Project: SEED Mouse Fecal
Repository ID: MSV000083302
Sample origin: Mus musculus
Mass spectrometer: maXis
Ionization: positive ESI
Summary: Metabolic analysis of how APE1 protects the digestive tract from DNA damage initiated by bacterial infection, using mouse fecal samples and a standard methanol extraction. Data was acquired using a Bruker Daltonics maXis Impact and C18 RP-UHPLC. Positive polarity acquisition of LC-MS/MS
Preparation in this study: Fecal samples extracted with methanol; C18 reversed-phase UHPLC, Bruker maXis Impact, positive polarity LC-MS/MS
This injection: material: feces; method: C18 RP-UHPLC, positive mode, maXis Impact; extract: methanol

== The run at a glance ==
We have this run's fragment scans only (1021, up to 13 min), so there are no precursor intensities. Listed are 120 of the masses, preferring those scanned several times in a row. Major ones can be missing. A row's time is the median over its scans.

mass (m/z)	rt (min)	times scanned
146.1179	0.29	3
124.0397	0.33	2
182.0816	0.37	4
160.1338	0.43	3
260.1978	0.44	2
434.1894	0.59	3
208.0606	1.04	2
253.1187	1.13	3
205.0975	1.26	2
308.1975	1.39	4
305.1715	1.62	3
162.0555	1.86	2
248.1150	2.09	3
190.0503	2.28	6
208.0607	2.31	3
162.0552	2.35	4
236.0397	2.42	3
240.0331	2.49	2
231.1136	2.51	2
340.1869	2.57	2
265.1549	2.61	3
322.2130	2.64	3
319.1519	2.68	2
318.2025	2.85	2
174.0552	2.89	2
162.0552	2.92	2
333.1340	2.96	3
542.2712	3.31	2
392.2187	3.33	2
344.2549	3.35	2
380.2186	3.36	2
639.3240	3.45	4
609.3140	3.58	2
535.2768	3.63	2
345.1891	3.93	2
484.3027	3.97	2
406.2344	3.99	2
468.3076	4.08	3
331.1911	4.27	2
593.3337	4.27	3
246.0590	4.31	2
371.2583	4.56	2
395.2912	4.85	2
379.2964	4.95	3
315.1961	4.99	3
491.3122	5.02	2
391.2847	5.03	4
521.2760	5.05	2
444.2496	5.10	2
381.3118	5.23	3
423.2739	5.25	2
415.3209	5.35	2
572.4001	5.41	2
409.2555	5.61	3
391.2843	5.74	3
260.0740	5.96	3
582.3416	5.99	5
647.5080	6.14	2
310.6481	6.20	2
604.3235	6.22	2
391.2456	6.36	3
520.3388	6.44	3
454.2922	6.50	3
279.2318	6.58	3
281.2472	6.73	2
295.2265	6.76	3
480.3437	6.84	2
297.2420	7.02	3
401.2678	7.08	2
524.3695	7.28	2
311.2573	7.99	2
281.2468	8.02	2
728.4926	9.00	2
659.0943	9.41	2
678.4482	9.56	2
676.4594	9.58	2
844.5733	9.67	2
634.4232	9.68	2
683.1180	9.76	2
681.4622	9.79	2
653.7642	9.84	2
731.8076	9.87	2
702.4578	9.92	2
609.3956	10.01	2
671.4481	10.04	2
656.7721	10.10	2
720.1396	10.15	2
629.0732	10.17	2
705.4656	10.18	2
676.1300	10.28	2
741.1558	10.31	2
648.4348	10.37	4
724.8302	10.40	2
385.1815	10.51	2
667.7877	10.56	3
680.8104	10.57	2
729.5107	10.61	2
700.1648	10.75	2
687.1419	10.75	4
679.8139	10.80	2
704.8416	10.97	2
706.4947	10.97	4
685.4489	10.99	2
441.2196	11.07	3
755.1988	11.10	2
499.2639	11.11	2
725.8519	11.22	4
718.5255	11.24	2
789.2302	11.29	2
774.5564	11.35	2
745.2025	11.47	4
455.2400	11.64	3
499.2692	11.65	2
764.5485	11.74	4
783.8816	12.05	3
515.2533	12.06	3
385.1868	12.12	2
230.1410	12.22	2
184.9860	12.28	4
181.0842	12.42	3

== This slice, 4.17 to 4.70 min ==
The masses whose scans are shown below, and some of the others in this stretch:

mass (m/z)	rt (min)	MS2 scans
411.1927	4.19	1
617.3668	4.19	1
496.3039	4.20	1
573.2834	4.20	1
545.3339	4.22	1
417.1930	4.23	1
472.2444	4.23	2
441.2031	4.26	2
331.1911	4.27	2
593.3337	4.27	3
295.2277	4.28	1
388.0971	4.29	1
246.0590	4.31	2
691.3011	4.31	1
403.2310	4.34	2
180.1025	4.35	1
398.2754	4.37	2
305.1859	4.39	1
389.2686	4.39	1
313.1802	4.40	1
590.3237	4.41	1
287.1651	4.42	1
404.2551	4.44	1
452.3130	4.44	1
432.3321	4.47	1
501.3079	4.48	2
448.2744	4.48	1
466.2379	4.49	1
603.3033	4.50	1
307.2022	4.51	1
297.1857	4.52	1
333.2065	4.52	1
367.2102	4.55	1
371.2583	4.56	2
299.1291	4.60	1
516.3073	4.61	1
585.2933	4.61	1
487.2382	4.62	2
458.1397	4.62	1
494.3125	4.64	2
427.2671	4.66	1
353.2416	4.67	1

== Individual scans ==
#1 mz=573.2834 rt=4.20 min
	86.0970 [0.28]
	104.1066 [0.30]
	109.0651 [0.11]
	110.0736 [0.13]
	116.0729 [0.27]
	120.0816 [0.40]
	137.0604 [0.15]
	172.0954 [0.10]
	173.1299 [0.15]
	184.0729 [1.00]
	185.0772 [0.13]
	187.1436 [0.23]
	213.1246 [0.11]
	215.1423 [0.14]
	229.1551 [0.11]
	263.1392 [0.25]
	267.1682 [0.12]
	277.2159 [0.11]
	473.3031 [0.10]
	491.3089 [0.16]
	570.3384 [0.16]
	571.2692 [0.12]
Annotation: Small ions: 120.0816 C8H10N+, 104.1066 C5H14NO+, 86.0970 C5H12N+. Formula: undetermined. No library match.

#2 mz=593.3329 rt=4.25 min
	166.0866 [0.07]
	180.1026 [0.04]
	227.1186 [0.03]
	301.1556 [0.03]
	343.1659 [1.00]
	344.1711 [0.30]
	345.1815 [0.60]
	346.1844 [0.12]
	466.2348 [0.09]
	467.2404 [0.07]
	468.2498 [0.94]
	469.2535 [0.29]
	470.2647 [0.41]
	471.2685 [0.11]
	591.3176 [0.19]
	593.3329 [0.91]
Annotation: Ion C33H45N4O6+, likely [M+H]+ of C33H44N4O6; structure open. (p = 0.86).
Fragment ions:
593.3329 precursor
470.2647 C26H36N3O5+
468.2498 C26H34N3O5+
467.2404 C28H35O6+
345.1815 C19H25N2O4+
343.1659 C19H23N2O4+
166.0866 C9H12NO2+
Chance of each structure for C33H44N4O6 [M+H]+:
CCC1=C(C)C(=O)NC1CC1=NC(=Cc2[nH]c(CC3NC(=O)C(CC)C3C)c(C)c2CCC(=O)O)C(CCC(=O)O)=C1C (in silico), p=0.12
CCC=C(C)C(Cc1[nH]c(C=C2N=C(CC3NC(=O)C(C)=C3CC)C(C)=C2CCC(=O)O)c(CCC(=O)O)c1C)NC=O, p=0.04
other, p=0.84

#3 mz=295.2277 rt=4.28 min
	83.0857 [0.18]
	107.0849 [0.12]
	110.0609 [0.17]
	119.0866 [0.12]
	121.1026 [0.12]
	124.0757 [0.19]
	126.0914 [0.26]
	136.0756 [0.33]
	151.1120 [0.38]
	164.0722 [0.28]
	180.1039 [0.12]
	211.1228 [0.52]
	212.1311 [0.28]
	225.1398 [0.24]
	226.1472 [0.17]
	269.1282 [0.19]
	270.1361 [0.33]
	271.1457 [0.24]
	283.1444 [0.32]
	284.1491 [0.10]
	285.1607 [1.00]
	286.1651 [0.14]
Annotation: Small ions: 121.1026 C9H13+, 119.0866 C9H11+, 83.0857 C6H11+. Formula: undetermined. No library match.

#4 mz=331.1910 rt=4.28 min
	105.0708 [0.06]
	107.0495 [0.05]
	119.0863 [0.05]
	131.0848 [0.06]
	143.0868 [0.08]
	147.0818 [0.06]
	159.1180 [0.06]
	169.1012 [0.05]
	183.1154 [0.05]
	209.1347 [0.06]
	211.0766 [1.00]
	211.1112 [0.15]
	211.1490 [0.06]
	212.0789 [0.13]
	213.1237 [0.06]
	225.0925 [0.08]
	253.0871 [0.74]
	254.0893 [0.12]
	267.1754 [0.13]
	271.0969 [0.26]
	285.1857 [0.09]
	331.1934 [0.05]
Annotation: Best ion formula, uncertain: C20H27O4+. This scan alone may not settle the call. Some main peaks are unassigned, so the spectrum may be mixed.

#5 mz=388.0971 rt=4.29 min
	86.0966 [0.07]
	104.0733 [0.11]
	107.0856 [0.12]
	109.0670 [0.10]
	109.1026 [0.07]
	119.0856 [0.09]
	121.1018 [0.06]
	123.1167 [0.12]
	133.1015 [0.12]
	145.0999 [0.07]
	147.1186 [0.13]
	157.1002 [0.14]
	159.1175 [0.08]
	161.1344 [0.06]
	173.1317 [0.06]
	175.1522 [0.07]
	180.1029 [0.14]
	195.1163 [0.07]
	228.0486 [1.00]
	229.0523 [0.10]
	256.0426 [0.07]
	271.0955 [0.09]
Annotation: Small ions: 159.1175 C12H15+, 133.1015 C10H13+, 123.1167 C9H15+, 121.1018 C9H13+, 119.0856 C9H11+, 109.1026 C8H13+, 107.0856 C8H11+, 86.0966 C5H12N+. Formula: undetermined. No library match.

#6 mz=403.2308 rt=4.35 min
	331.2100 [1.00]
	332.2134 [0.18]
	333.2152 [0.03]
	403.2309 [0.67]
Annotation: Ion C18H36NaO8+, likely [M+Na]+ of C18H36O8; structure open. (p = 0.85)

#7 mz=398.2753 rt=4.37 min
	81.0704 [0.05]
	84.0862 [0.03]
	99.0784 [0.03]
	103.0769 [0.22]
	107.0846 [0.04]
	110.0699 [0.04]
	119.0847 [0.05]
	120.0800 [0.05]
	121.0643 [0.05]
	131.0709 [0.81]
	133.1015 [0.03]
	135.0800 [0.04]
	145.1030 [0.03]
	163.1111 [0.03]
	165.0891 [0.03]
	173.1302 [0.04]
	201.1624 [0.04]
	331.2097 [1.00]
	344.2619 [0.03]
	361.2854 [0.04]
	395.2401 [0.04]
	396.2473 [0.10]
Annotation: Appears at about the same time as scan 6, and the two masses fit one molecule, C18H36O8, as [M+Na]+ there and [M+NH4]+ here. The ion is then C18H40NO8+.
Fragment ions:
331.2097 C17H31O6+
131.0709 C6H11O3+
121.0643 C8H9O+
119.0847 C9H11+
103.0769 C5H11O2+
81.0704 C6H9+

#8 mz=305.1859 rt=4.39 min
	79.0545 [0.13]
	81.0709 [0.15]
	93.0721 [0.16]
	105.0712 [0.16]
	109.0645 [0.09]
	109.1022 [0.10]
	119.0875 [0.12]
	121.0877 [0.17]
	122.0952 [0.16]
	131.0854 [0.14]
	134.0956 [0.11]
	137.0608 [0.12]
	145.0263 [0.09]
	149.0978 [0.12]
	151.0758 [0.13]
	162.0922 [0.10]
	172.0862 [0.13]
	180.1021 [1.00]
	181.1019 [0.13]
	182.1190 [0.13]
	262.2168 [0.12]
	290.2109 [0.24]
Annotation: Small ions: 131.0854 C10H11+, 109.1022 C8H13+, 105.0712 C8H9+, 81.0709 C6H9+, 79.0545 C6H7+. Formula candidates: C17H25N2O3+, score 0.41. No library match.

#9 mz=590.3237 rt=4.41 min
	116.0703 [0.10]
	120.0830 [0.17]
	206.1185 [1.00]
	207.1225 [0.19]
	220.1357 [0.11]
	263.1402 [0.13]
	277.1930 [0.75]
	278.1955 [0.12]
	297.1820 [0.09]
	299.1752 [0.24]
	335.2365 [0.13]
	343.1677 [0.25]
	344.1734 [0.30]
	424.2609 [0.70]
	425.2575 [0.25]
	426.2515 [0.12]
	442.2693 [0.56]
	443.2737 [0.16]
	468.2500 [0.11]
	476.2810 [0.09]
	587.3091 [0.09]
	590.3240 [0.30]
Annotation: Best ion formula, uncertain: C34H44N3O6+. (p = 0.57).
Fragment ions:
590.3240 precursor
476.2810 C30H38NO4+
468.2500 C26H34N3O5+
442.2693 C25H36N3O4+
425.2575 C29H33N2O+
335.2365 C24H31O+
299.1752 C18H23N2O2+
297.1820 C15H25N2O4+
277.1930 C16H25N2O2+
263.1402 C14H19N2O3+
206.1185 C12H16NO2+
116.0703 C5H10NO2+
Chance of each structure for C34H43N3O6 [M+H]+:
O=C(CCc1ccc(O)cc1)NCCCCN(CCCNC(=O)CCc1ccc(O)cc1)C(=O)CCc1ccc(O)cc1 (in silico), p=0.14
other, p=0.86

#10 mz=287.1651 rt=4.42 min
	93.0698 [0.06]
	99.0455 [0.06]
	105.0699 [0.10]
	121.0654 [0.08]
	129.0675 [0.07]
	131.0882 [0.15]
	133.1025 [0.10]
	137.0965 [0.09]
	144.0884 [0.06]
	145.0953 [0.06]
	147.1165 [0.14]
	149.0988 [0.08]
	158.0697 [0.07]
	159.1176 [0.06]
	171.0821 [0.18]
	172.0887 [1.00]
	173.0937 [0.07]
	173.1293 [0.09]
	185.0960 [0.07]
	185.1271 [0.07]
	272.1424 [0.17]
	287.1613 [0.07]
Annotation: Best ion formula, uncertain: C18H23O3+. (p = 0.80).
Fragment ions:
287.1613 precursor
185.0960 C13H13O+
171.0821 C12H11O+
159.1176 C12H15+
147.1165 C11H15+
137.0965 C9H13O+
133.1025 C10H13+
121.0654 C8H9O+
105.0699 C8H9+
99.0455 C5H7O2+
93.0698 C7H9+

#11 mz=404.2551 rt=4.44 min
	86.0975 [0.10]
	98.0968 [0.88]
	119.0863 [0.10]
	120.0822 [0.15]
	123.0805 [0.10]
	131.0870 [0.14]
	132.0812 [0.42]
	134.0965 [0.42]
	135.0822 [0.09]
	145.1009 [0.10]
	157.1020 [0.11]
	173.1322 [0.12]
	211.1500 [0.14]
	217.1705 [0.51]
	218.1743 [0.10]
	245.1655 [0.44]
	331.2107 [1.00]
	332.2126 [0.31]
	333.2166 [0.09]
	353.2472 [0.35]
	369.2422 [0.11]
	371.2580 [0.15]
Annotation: Small ions: 157.1020 C12H13+, 134.0965 C9H12N+, 132.0812 C9H10N+, 131.0870 C10H11+, 120.0822 C8H10N+, 119.0863 C9H11+, 98.0968 C6H12N+, 86.0975 C5H12N+. Formula candidates: C18H40NNaO5P+, score 0.09. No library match.

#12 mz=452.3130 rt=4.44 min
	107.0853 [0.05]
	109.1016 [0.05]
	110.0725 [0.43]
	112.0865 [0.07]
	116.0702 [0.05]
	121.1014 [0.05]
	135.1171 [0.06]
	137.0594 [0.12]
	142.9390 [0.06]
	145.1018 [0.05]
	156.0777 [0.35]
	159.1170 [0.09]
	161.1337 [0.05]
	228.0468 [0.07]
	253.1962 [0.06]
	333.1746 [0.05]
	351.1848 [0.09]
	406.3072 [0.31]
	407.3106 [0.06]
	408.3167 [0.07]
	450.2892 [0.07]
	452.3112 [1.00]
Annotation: Ion C24H42N3O5+, likely [M+H]+ of C24H41N3O5; structure open. This scan alone may not settle the call. (p = 0.73).
Fragment ions:
452.3112 precursor
406.3072 C23H40N3O3+
161.1337 C12H17+
159.1170 C12H15+
156.0777 C6H10N3O2+
145.1018 C11H13+
137.0594 C8H9O2+
135.1171 C10H15+
121.1014 C9H13+
116.0702 C5H10NO2+
112.0865 C5H10N3+
110.0725 C5H8N3+
109.1016 C8H13+
107.0853 C8H11+

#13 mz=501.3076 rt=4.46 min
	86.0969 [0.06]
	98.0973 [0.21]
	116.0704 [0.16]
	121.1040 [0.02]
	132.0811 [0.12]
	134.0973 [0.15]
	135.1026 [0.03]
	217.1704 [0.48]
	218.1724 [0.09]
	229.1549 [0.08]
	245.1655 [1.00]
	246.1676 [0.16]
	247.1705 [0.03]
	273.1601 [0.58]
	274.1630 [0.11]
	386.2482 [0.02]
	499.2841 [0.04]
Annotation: Small ions: 134.0973 C9H12N+, 132.0811 C9H10N+, 116.0704 C5H10NO2+, 98.0973 C6H12N+, 86.0969 C5H12N+. Formula: undetermined. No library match.

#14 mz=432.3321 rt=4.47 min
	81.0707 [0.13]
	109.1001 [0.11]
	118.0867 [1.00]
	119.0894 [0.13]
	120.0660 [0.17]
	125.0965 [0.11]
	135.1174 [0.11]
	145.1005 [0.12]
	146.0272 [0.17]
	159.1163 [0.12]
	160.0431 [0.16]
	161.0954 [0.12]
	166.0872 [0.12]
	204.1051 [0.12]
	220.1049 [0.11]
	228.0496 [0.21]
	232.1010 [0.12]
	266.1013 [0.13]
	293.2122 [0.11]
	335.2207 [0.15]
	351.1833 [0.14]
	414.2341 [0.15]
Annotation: Small ions: 135.1174 C10H15+, 120.0660 C4H10NO3+, 118.0867 C5H12NO2+, 81.0707 C6H9+. Formula: undetermined. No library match.

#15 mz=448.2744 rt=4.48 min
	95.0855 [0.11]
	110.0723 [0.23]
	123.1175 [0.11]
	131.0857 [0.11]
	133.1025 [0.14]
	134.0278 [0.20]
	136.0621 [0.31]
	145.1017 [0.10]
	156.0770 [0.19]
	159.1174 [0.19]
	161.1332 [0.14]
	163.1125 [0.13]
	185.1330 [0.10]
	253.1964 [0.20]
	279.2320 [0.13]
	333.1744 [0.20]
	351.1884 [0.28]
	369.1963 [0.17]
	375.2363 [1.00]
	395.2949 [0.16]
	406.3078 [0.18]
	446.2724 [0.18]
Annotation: Small ions: 161.1332 C12H17+, 159.1174 C12H15+, 145.1017 C11H13+, 133.1025 C10H13+, 131.0857 C10H11+, 123.1175 C9H15+, 95.0855 C7H11+. Formula: undetermined. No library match.

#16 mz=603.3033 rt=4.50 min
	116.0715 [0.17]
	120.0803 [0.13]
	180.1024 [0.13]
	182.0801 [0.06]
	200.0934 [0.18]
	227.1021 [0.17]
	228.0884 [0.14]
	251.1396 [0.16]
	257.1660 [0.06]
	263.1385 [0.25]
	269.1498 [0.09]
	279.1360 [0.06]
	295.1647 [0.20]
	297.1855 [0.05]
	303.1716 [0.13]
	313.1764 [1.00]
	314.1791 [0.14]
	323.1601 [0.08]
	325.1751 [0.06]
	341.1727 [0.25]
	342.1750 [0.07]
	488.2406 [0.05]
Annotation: Ion C30H43N4O9+, likely [M+H]+ of C30H42N4O9; structure open. This scan alone may not settle the call. (p = 0.88).
Fragment ions:
488.2406 C25H34N3O7+
325.1751 C16H25N2O5+
323.1601 C16H23N2O5+
313.1764 C15H25N2O5+
303.1716 C17H23N2O3+
297.1855 C20H25O2+
295.1647 C15H23N2O4+
279.1360 C14H19N2O4+
269.1498 C13H21N2O4+
263.1385 C14H19N2O3+
257.1660 C16H21N2O+
251.1396 C13H19N2O3+
228.0884 C10H14NO5+
227.1021 C10H15N2O4+
200.0934 C9H14NO4+
180.1024 C10H14NO2+
120.0803 C8H10N+
116.0715 C5H10NO2+

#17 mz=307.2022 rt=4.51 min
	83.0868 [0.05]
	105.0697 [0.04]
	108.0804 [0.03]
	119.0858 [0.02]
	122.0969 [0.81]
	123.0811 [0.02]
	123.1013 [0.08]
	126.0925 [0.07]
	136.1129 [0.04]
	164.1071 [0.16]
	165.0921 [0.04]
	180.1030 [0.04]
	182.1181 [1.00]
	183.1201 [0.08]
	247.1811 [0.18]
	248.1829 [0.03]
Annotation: Best ion formula, uncertain: C17H27N2O3+. (p = 0.51).
Fragment ions:
247.1811 C15H23N2O+
182.1181 C10H16NO2+
164.1071 C10H14NO+
126.0925 C7H12NO+
122.0969 C8H12N+
83.0868 C6H11+

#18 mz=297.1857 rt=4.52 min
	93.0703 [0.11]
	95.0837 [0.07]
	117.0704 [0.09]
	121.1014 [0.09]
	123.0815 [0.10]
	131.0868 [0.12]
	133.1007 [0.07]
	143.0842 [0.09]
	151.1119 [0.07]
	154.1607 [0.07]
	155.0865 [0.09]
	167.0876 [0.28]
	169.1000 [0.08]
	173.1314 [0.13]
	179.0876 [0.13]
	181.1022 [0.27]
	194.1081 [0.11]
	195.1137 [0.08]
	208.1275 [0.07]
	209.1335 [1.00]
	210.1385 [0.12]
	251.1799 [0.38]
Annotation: Tentatively CC(C)c1ccc2c(c1)CCC1C3=C(CCC21C)C(=O)OC3 or a related isomer (C20H24O2, [M+H]+). (p = 0.52).
Fragment ions:
251.1799 C19H23+
209.1335 C16H17+
181.1022 C14H13+
173.1314 C13H17+
155.0865 C12H11+
151.1119 C10H15O+
133.1007 C10H13+
131.0868 C10H11+
123.0815 C8H11O+
121.1014 C9H13+
117.0704 C9H9+
93.0703 C7H9+
Chance of each structure for C20H24O2 [M+H]+:
CC(C)c1ccc2c(c1)CCC1C3=C(CCC21C)C(=O)OC3, p=0.44
other, p=0.56

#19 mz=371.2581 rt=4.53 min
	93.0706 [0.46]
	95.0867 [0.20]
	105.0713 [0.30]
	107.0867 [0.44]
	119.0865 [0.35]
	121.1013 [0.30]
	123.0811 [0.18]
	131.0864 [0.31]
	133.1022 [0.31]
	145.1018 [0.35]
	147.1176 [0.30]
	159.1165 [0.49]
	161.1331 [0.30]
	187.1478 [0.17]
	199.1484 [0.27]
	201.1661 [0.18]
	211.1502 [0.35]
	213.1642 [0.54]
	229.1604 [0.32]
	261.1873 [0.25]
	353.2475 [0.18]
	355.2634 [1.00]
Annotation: The ion is C24H35O3+. (p = 1.00).
Fragment ions:
353.2475 C24H33O2+
261.1873 C17H25O2+
229.1604 C16H21O+
213.1642 C16H21+
211.1502 C16H19+
199.1484 C15H19+
187.1478 C14H19+
161.1331 C12H17+
159.1165 C12H15+
147.1176 C11H15+
145.1018 C11H13+
133.1022 C10H13+
131.0864 C10H11+
123.0811 C8H11O+
121.1013 C9H13+
119.0865 C9H11+
107.0867 C8H11+
105.0713 C8H9+
95.0867 C7H11+
93.0706 C7H9+

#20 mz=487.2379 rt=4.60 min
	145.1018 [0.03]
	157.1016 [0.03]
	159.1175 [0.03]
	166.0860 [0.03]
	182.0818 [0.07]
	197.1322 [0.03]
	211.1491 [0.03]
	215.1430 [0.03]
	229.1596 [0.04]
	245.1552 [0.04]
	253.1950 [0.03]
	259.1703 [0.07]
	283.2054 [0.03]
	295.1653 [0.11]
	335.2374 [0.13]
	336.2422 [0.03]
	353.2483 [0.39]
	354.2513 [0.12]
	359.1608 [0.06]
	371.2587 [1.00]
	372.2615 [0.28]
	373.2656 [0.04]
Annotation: Best ion formula, uncertain: C24H39O8S+. This scan alone may not settle the call.

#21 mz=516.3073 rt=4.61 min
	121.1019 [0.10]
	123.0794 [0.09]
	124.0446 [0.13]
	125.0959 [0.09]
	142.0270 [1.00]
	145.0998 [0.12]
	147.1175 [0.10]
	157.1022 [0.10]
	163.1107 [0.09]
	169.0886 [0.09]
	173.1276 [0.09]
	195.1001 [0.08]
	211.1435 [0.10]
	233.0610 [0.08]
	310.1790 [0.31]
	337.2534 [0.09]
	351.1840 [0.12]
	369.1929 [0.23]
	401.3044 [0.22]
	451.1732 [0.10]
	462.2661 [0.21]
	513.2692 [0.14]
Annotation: Best ion formula, uncertain: C26H47NO7P+. (p = 0.55).
Fragment ions:
462.2661 C22H41NO7P+
310.1790 C13H29NO5P+
233.0610 C16H9O2+
163.1107 C11H15O+
157.1022 C12H13+
147.1175 C11H15+
142.0270 C2H9NO4P+
125.0959 C8H13O+
123.0794 C8H11O+
121.1019 C9H13+
Chance of each structure for C26H46NO7P [M+H]+:
N-(2-phosphonoethyl)cholamide, CC(CCC(=O)NCCP(=O)(O)O)C1CCC2C3C(O)CC4CC(O)CCC4(C)C3CC(O)C12C, p=0.10
AKML C, CC1CCCC=CCCCCCCCCC(O)CC=CC(OP(=O)(O)OCCN)CC=CC(=O)O1, p=0.09
other, p=0.81

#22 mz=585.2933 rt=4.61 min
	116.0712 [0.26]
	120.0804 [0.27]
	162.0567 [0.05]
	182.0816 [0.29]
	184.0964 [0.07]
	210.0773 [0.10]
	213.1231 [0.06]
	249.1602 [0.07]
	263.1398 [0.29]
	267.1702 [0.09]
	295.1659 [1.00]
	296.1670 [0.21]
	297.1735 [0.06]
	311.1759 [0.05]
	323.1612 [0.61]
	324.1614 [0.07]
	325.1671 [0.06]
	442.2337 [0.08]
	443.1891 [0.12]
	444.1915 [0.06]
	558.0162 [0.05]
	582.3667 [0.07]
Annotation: Ion C30H41N4O8+, likely [M+H]+ of C30H40N4O8; structure open. (p = 0.73).
Fragment ions:
443.1891 C28H27O5+
442.2337 C24H32N3O5+
324.1614 C20H22NO3+
323.1612 C16H23N2O5+
311.1759 C19H23N2O2+
295.1659 C15H23N2O4+
267.1702 C14H23N2O3+
263.1398 C14H19N2O3+
249.1602 C14H21N2O2+
213.1231 C10H17N2O3+
210.0773 C10H12NO4+
184.0964 C9H14NO3+
182.0816 C9H12NO3+
120.0804 C8H10N+
116.0712 C5H10NO2+

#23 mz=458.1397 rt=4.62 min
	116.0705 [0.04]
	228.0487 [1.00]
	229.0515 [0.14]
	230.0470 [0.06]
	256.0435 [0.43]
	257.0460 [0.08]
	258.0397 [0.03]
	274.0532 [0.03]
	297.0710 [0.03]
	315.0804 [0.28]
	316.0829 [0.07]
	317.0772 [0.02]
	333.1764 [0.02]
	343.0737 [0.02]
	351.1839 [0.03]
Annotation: Formula candidates: C22H24N3O6S+, score 0.09. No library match.

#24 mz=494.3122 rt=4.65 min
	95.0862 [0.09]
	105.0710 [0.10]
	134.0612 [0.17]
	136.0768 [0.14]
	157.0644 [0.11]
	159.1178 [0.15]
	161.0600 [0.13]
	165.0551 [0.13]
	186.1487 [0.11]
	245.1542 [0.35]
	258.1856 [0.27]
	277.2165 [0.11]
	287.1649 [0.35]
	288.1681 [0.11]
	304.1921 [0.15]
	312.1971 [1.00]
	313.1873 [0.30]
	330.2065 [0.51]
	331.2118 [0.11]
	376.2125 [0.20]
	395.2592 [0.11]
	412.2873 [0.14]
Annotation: Ion C27H44NO7+, likely [M+H]+ of C27H43NO7; structure open. This scan alone may not settle the call. (p = 0.81).
Fragment ions:
412.2873 C26H38NO3+
395.2592 C26H35O3+
376.2125 C21H30NO5+
330.2065 C20H28NO3+
304.1921 C18H26NO3+
287.1649 C18H23O3+
277.2165 C18H29O2+
258.1856 C17H24NO+
245.1542 C16H21O2+
186.1487 C10H20NO2+
165.0551 C9H9O3+
161.0600 C10H9O2+
159.1178 C12H15+
157.0644 C11H9O+
136.0768 C8H10NO+
134.0612 C8H8NO+
105.0710 C8H9+
95.0862 C7H11+

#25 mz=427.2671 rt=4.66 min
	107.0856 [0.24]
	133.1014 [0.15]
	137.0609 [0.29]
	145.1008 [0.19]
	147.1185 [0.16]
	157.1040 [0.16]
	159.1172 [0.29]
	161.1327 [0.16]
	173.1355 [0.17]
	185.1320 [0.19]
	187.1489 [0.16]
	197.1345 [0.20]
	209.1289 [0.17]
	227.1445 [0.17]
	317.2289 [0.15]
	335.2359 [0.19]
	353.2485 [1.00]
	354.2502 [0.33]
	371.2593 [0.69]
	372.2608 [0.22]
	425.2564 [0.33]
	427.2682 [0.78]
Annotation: Small ions: 161.1327 C12H17+, 159.1172 C12H15+, 133.1014 C10H13+, 107.0856 C8H11+. Formula: undetermined. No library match.

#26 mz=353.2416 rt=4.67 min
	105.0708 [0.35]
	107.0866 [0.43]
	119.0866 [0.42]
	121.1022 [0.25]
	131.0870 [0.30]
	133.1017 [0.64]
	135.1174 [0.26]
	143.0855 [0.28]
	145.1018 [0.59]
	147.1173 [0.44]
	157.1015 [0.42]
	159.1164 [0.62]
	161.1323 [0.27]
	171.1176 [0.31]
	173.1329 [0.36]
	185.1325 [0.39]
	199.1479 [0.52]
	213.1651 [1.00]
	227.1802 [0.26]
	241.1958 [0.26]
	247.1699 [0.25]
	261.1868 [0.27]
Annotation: Small ions: 173.1329 C13H17+, 147.1173 C11H15+, 145.1018 C11H13+, 143.0855 C11H11+, 135.1174 C10H15+, 133.1017 C10H13+, 131.0870 C10H11+, 121.1022 C9H13+, 119.0866 C9H11+, 107.0866 C8H11+, 105.0708 C8H9+. Formula candidates: C19H33N2O4+, score 0.18. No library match.

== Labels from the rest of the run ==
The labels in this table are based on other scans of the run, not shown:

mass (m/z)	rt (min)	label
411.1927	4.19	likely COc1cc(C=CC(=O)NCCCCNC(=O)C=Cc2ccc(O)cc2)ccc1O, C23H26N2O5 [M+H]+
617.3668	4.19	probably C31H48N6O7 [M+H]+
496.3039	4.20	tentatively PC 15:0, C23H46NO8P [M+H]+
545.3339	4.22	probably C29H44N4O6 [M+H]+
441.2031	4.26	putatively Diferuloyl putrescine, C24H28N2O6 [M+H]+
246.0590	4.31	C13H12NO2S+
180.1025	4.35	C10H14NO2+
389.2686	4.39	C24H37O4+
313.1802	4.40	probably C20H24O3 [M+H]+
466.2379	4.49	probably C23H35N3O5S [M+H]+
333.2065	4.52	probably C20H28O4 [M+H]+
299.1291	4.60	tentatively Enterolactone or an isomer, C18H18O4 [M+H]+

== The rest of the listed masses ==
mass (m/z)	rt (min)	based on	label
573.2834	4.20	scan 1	unassigned
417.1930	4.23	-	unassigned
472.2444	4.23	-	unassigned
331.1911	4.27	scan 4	tentatively C20H27O4+ (the spectrum may be mixed)
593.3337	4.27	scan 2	probably C33H44N4O6 [M+H]+
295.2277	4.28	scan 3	unassigned
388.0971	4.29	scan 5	unassigned
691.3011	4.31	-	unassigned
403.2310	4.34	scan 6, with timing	probably [M+Na]+ of the molecule that gives 398.2754 (C18H36O8)
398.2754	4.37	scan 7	probably C18H36O8 [M+NH4]+
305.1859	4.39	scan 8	unassigned
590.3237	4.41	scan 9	tentatively C34H44N3O6+
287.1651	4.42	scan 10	tentatively C18H23O3+
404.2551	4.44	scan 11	unassigned
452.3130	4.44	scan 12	probably C24H41N3O5 [M+H]+
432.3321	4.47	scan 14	unassigned
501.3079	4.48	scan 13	unassigned
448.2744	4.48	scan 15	unassigned
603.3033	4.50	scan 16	probably C30H42N4O9 [M+H]+
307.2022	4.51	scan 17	tentatively C17H27N2O3+
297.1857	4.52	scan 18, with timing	tentatively CC(C)c1ccc2c(c1)CCC1C3=C(CCC21C)C(=O)OC3 or an isomer, C20H24O2 [M+H]+, though it may just be [M+H-2H2O]+ of the molecule that gives 333.2065 (C20H28O4)
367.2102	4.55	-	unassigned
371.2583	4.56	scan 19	C24H35O3+
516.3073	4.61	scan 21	tentatively C26H47NO7P+
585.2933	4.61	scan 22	probably C30H40N4O8 [M+H]+
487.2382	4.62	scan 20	tentatively C24H39O8S+
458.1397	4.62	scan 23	unassigned
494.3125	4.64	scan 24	probably C27H43NO7 [M+H]+
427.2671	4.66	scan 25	unassigned
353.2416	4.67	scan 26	unassigned

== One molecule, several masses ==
- At 4.37 min, 2 masses probably come from one molecule, C18H36O8: 398.2754 [M+NH4]+ and 403.2310 [M+Na]+.